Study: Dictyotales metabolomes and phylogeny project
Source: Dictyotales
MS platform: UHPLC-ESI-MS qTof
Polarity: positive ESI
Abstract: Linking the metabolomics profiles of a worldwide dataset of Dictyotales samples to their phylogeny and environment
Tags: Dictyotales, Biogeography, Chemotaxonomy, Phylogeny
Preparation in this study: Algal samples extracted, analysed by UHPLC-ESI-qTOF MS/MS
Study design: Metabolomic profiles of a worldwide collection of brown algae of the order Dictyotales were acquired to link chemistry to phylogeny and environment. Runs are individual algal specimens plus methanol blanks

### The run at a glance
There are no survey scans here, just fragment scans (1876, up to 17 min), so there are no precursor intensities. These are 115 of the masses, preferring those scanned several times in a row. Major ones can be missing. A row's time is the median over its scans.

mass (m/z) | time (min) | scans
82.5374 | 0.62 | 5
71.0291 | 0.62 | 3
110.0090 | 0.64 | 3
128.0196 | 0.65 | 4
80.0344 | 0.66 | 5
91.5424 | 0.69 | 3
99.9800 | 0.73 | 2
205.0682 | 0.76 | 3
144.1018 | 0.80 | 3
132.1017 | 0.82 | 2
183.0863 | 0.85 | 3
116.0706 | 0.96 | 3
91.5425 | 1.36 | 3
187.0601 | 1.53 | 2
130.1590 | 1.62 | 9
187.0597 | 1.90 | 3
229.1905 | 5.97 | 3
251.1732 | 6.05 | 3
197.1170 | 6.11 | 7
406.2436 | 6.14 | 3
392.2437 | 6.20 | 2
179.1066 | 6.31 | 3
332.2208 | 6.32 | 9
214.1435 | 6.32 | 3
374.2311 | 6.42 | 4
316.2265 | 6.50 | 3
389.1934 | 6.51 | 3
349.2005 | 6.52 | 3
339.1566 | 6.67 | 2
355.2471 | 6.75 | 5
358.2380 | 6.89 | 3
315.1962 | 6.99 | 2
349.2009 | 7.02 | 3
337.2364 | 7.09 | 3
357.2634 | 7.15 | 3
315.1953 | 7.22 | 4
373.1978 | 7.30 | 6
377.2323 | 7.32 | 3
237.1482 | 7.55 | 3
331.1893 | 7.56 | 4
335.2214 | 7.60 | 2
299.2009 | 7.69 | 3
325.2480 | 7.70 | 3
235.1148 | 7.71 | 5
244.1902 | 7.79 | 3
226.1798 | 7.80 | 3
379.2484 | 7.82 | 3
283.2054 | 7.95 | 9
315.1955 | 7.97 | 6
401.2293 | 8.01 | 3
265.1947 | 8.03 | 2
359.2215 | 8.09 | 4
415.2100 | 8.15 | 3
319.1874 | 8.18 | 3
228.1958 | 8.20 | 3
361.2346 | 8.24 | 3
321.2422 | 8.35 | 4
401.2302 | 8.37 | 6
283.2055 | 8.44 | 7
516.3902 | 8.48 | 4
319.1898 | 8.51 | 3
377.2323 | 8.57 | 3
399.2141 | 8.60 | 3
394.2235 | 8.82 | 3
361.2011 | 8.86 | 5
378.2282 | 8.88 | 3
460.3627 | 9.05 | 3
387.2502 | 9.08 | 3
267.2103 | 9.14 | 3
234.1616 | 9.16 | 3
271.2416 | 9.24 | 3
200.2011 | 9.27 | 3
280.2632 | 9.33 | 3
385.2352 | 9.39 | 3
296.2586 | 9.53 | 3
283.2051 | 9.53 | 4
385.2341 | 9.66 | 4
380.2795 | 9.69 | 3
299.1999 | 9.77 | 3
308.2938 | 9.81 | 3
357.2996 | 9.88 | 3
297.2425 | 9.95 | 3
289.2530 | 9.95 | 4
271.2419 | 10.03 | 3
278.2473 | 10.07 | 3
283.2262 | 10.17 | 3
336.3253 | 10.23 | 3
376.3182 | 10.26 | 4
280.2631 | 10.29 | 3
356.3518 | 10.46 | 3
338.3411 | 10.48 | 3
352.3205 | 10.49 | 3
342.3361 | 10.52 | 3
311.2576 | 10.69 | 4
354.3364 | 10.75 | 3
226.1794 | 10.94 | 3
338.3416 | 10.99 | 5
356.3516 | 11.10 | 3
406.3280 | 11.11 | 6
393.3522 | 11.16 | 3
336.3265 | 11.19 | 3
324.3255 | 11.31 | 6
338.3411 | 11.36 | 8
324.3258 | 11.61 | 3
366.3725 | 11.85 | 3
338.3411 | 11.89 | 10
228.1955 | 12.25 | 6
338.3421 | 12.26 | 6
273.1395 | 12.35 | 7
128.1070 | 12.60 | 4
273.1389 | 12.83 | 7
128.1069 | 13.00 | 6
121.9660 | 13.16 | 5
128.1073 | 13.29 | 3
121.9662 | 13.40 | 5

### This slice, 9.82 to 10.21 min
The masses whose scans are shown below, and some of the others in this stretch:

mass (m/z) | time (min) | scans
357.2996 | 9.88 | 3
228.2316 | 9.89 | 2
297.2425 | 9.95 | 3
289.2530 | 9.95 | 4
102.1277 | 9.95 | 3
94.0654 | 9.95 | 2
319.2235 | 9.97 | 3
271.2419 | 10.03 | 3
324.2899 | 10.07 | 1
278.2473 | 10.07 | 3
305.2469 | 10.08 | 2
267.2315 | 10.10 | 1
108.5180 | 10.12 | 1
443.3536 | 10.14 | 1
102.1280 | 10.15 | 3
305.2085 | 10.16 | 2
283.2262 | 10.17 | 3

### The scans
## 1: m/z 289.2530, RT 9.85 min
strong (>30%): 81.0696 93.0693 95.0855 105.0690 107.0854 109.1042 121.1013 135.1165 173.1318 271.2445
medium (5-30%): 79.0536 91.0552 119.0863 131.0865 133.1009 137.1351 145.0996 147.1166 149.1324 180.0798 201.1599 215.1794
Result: The ion is C20H33O+. Confidence 1.00.
Annotated peaks:
79.0536 C6H7+
81.0696 C6H9+
93.0693 C7H9+
95.0855 C7H11+
105.0690 C8H9+
107.0854 C8H11+
119.0863 C9H11+
121.1013 C9H13+
133.1009 C10H13+
135.1165 C10H15+
147.1166 C11H15+
149.1324 C11H17+
173.1318 C13H17+
215.1794 C16H23+ (C4H10O lost)

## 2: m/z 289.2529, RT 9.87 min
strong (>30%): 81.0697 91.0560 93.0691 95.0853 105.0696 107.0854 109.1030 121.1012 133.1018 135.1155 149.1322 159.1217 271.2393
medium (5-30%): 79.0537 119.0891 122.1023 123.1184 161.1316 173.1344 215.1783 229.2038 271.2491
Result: The ion is C20H33O+. Confidence 1.00.
Annotated peaks:
79.0537 C6H7+
81.0697 C6H9+
93.0691 C7H9+
95.0853 C7H11+
105.0696 C8H9+
107.0854 C8H11+
121.1012 C9H13+
133.1018 C10H13+
149.1322 C11H17+
161.1316 C12H17+
215.1783 C16H23+ (C4H10O lost)

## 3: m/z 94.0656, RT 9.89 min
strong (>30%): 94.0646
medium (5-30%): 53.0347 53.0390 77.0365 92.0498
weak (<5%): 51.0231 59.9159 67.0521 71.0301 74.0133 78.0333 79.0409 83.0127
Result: By mass alone: 92.0498 C6H6N+, 78.0333 C5H4N+, 53.0390 C4H5+, 51.0231 C4H3+.

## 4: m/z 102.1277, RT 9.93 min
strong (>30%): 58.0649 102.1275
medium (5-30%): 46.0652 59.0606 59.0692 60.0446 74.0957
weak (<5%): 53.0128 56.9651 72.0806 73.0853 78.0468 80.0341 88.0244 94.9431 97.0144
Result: [M+H]+ of C6H15N; best candidate, uncertain: Triethylamine, CCN(CC)CC. Confidence 0.63. Class: Organonitrogen compounds. A better scan would help confirm this.
Annotated peaks:
46.0652 C2H8N+ (C4H8 lost)
58.0649 C3H8N+ (C3H8 lost)
72.0806 C4H10N+ (C2H6 lost)
74.0957 C4H12N+ (C2H4 lost)
102.1275 C6H16N+ precursor
Structure candidates for C6H15N [M+H]+, most likely first:
0.63 Triethylamine, CCN(CC)CC
0.37 none of these

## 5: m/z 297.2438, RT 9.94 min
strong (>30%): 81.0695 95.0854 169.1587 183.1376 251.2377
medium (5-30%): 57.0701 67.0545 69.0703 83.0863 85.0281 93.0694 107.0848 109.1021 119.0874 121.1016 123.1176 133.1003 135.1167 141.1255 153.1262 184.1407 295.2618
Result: The ion is C18H33O3+. Confidence 1.00.
Annotated peaks:
57.0701 C4H9+
67.0545 C5H7+
69.0703 C5H9+
81.0695 C6H9+
83.0863 C6H11+
85.0281 C4H5O2+
93.0694 C7H9+
95.0854 C7H11+
107.0848 C8H11+
109.1021 C8H13+
121.1016 C9H13+
123.1176 C9H15+
133.1003 C10H13+
135.1167 C10H15+
169.1587 C11H21O+
183.1376 C11H19O2+
251.2377 C17H31O+ (CH2O2 lost)

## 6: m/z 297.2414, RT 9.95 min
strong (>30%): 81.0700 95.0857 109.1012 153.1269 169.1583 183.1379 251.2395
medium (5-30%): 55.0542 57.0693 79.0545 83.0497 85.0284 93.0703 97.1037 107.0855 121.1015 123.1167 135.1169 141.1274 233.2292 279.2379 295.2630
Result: The ion is C18H33O3+. Confidence 1.00.
Annotated peaks:
55.0542 C4H7+
57.0693 C4H9+
79.0545 C6H7+
81.0700 C6H9+
83.0497 C5H7O+
85.0284 C4H5O2+
93.0703 C7H9+
95.0857 C7H11+
107.0855 C8H11+
109.1012 C8H13+
121.1015 C9H13+
123.1167 C9H15+
135.1169 C10H15+
141.1274 C9H17O+
153.1269 C10H17O+
169.1583 C11H21O+
183.1379 C11H19O2+

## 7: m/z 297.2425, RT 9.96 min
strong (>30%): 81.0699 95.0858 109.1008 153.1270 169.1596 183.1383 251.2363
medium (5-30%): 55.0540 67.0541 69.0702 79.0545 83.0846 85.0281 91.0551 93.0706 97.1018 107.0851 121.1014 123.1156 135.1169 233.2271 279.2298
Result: The ion is C18H33O3+. Confidence 1.00.
Annotated peaks:
55.0540 C4H7+
67.0541 C5H7+
69.0702 C5H9+
79.0545 C6H7+
81.0699 C6H9+
83.0846 C6H11+
85.0281 C4H5O2+
91.0551 C7H7+
93.0706 C7H9+
95.0858 C7H11+
97.1018 C7H13+
107.0851 C8H11+
109.1008 C8H13+
121.1014 C9H13+
135.1169 C10H15+
153.1270 C10H17O+
169.1596 C11H21O+
183.1383 C11H19O2+
233.2271 C17H29+ (CH2O2 + H2O lost)
251.2363 C17H31O+ (CH2O2 lost)

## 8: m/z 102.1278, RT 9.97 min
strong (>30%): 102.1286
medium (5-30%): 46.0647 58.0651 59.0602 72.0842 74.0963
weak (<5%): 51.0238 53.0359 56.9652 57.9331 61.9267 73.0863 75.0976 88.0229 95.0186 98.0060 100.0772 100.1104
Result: [M+H]+ of C6H15N; best candidate, uncertain: Triethylamine, CCN(CC)CC. Confidence 0.63. Class: Organonitrogen compounds. A better scan would help confirm this.
Annotated peaks:
46.0647 C2H8N+ (C4H8 lost)
58.0651 C3H8N+ (C3H8 lost)
74.0963 C4H12N+ (C2H4 lost)
102.1286 C6H16N+ precursor
Structure candidates for C6H15N [M+H]+, most likely first:
0.63 Triethylamine, CCN(CC)CC
0.37 none of these

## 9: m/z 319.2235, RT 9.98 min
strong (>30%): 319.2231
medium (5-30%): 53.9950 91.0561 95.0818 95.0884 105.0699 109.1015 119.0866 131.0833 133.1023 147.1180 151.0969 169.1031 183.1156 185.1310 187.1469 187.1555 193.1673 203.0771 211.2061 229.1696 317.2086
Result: The ion is C18H32NaO3+. This ion alone may not settle the call.

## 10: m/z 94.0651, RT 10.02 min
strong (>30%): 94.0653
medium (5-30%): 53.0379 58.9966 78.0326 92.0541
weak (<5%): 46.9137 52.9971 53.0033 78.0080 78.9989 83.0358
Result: Best ion formula, uncertain: C6H8N+.

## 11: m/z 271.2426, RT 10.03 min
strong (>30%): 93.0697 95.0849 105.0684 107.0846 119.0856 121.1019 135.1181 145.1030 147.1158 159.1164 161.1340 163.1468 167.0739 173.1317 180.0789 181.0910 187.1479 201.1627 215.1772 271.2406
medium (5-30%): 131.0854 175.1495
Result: Best ion formula, uncertain: C20H31+. A better scan would help confirm this.

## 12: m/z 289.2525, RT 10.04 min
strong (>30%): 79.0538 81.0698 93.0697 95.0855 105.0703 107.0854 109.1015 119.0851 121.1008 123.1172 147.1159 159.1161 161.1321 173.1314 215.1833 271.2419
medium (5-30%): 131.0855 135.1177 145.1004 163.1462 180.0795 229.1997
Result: The ion is C20H33O+. Confidence 1.00.
Annotated peaks:
79.0538 C6H7+
81.0698 C6H9+
93.0697 C7H9+
95.0855 C7H11+
105.0703 C8H9+
107.0854 C8H11+
109.1015 C8H13+
119.0851 C9H11+
121.1008 C9H13+
123.1172 C9H15+
131.0855 C10H11+
135.1177 C10H15+
145.1004 C11H13+
147.1159 C11H15+
159.1161 C12H15+
161.1321 C12H17+
173.1314 C13H17+
271.2419 C20H31+ (H2O lost)

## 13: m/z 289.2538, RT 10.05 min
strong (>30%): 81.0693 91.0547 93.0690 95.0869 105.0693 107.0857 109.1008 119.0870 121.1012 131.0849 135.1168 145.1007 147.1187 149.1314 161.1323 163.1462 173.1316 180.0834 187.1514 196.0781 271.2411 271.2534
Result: The ion is C20H33O+. Confidence 1.00.
Annotated peaks:
81.0693 C6H9+
91.0547 C7H7+
93.0690 C7H9+
105.0693 C8H9+
107.0857 C8H11+
109.1008 C8H13+
121.1012 C9H13+
131.0849 C10H11+
135.1168 C10H15+
145.1007 C11H13+
161.1323 C12H17+
173.1316 C13H17+
271.2411 C20H31+ (H2O lost)

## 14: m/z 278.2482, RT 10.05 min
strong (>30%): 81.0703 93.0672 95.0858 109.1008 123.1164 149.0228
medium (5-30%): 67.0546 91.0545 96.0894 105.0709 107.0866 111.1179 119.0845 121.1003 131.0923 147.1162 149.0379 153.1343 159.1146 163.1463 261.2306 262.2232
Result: Best ion formula, uncertain: C18H32NO+. Confidence 0.73.
Annotated peaks:
67.0546 C5H7+
81.0703 C6H9+
91.0545 C7H7+
95.0858 C7H11+
109.1008 C8H13+
121.1003 C9H13+
123.1164 C9H15+
147.1162 C11H15+

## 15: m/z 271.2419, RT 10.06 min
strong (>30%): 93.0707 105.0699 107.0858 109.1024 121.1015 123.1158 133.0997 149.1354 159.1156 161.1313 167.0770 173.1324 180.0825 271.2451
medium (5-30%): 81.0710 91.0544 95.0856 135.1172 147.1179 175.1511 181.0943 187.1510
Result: By mass alone: 173.1324 C13H17+, 135.1172 C10H15+, 121.1015 C9H13+, 107.0858 C8H11+, 105.0699 C8H9+, 95.0856 C7H11+, 93.0707 C7H9+, 91.0544 C7H7+.

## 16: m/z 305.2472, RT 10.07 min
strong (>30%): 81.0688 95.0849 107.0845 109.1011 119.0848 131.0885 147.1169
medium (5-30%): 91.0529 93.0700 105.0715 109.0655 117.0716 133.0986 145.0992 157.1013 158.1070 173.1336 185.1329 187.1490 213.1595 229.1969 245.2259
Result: The ion is C20H33O2+.

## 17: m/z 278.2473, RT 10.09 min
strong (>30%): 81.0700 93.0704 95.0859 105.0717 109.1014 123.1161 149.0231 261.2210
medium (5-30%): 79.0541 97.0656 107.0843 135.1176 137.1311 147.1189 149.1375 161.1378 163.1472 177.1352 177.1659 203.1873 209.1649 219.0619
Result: The ion is C18H32NO+. Confidence 0.97.
Annotated peaks:
79.0541 C6H7+
81.0700 C6H9+
93.0704 C7H9+
95.0859 C7H11+
97.0656 C6H9O+
109.1014 C8H13+
123.1161 C9H15+
135.1176 C10H15+
163.1472 C12H19+
261.2210 C18H29O+ (NH3 lost)

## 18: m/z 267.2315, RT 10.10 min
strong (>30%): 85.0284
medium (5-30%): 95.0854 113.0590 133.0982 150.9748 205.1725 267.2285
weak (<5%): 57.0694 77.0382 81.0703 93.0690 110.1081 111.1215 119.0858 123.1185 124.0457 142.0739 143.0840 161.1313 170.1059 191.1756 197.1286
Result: C17H31O2+; most likely C17H30O2 as [M+H]+. No structure assigned. Confidence 0.81.
Annotated peaks:
57.0694 C4H9+
81.0703 C6H9+
85.0284 C4H5O2+
95.0854 C7H11+
113.0590 C6H9O2+
119.0858 C9H11+
Structure candidates for C17H30O2 [M+H]+, most likely first:
0.16 CCCCCCCCCCCC1CC(=O)C=C(C)O1 (in silico)
0.84 none of these

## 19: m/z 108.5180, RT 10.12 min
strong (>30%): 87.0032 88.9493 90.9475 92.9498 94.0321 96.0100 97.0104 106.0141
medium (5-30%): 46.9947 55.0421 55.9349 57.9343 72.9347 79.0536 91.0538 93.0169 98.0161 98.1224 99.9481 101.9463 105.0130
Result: Unassigned.

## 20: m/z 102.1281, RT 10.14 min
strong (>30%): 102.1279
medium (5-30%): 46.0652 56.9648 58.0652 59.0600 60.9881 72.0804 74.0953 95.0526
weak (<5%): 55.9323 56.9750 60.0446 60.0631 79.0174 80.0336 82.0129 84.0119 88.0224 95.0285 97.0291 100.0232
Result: The ion is C6H16N+. A better scan would help confirm this.

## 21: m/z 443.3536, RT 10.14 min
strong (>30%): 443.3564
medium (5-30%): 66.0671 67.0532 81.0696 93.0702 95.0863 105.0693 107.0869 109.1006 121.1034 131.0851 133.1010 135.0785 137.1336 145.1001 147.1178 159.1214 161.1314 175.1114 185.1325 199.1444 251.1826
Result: By mass alone: 133.1010 C10H13+, 131.0851 C10H11+, 109.1006 C8H13+, 105.0693 C8H9+, 95.0863 C7H11+, 93.0702 C7H9+, 81.0696 C6H9+.

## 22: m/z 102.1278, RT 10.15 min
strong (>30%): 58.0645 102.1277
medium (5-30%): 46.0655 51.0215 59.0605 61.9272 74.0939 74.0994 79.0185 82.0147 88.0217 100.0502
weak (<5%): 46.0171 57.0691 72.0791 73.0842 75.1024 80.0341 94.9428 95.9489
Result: [M+H]+ of C6H15N; best candidate, uncertain: Triethylamine, CCN(CC)CC.

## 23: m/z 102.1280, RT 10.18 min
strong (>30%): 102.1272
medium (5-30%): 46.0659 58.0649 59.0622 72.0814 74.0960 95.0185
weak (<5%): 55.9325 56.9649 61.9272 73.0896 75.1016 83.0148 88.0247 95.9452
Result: [M+H]+ of C6H15N; best candidate, uncertain: Triethylamine, CCN(CC)CC. A better scan would help confirm this. Confidence 0.61.
Annotated peaks:
46.0659 C2H8N+ (C4H8 lost)
58.0649 C3H8N+ (C3H8 lost)
72.0814 C4H10N+ (C2H6 lost)
74.0960 C4H12N+ (C2H4 lost)
102.1272 C6H16N+ precursor
Structure candidates for C6H15N [M+H]+, most likely first:
0.61 Triethylamine, CCN(CC)CC
0.39 none of these

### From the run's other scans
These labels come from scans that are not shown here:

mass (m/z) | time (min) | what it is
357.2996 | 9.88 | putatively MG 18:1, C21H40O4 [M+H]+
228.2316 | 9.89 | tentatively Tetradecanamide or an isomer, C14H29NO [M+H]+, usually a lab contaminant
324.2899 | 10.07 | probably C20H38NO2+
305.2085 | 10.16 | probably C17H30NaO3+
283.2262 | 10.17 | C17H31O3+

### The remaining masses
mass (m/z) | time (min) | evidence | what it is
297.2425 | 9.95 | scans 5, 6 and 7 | C18H33O3+
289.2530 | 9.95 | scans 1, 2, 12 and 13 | C20H33O+
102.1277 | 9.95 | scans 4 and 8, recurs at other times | tentatively Triethylamine, C6H15N [M+H]+, usually a lab contaminant (perhaps background, or a peak's tail)
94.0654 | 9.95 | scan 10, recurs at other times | tentatively C6H8N+ (perhaps background, or a peak's tail)
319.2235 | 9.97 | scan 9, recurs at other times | probably C18H32NaO3+ (perhaps background, or a peak's tail)
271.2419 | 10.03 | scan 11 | tentatively C20H31+
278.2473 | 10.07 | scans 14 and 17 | tentatively C18H32NO+
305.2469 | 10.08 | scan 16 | probably C20H33O2+
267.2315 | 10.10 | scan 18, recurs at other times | probably C17H30O2 [M+H]+ (perhaps background, or a peak's tail)
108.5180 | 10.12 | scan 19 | no label
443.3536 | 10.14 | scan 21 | no label
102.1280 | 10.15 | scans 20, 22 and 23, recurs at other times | tentatively Triethylamine, C6H15N [M+H]+, usually a lab contaminant (perhaps background, or a peak's tail)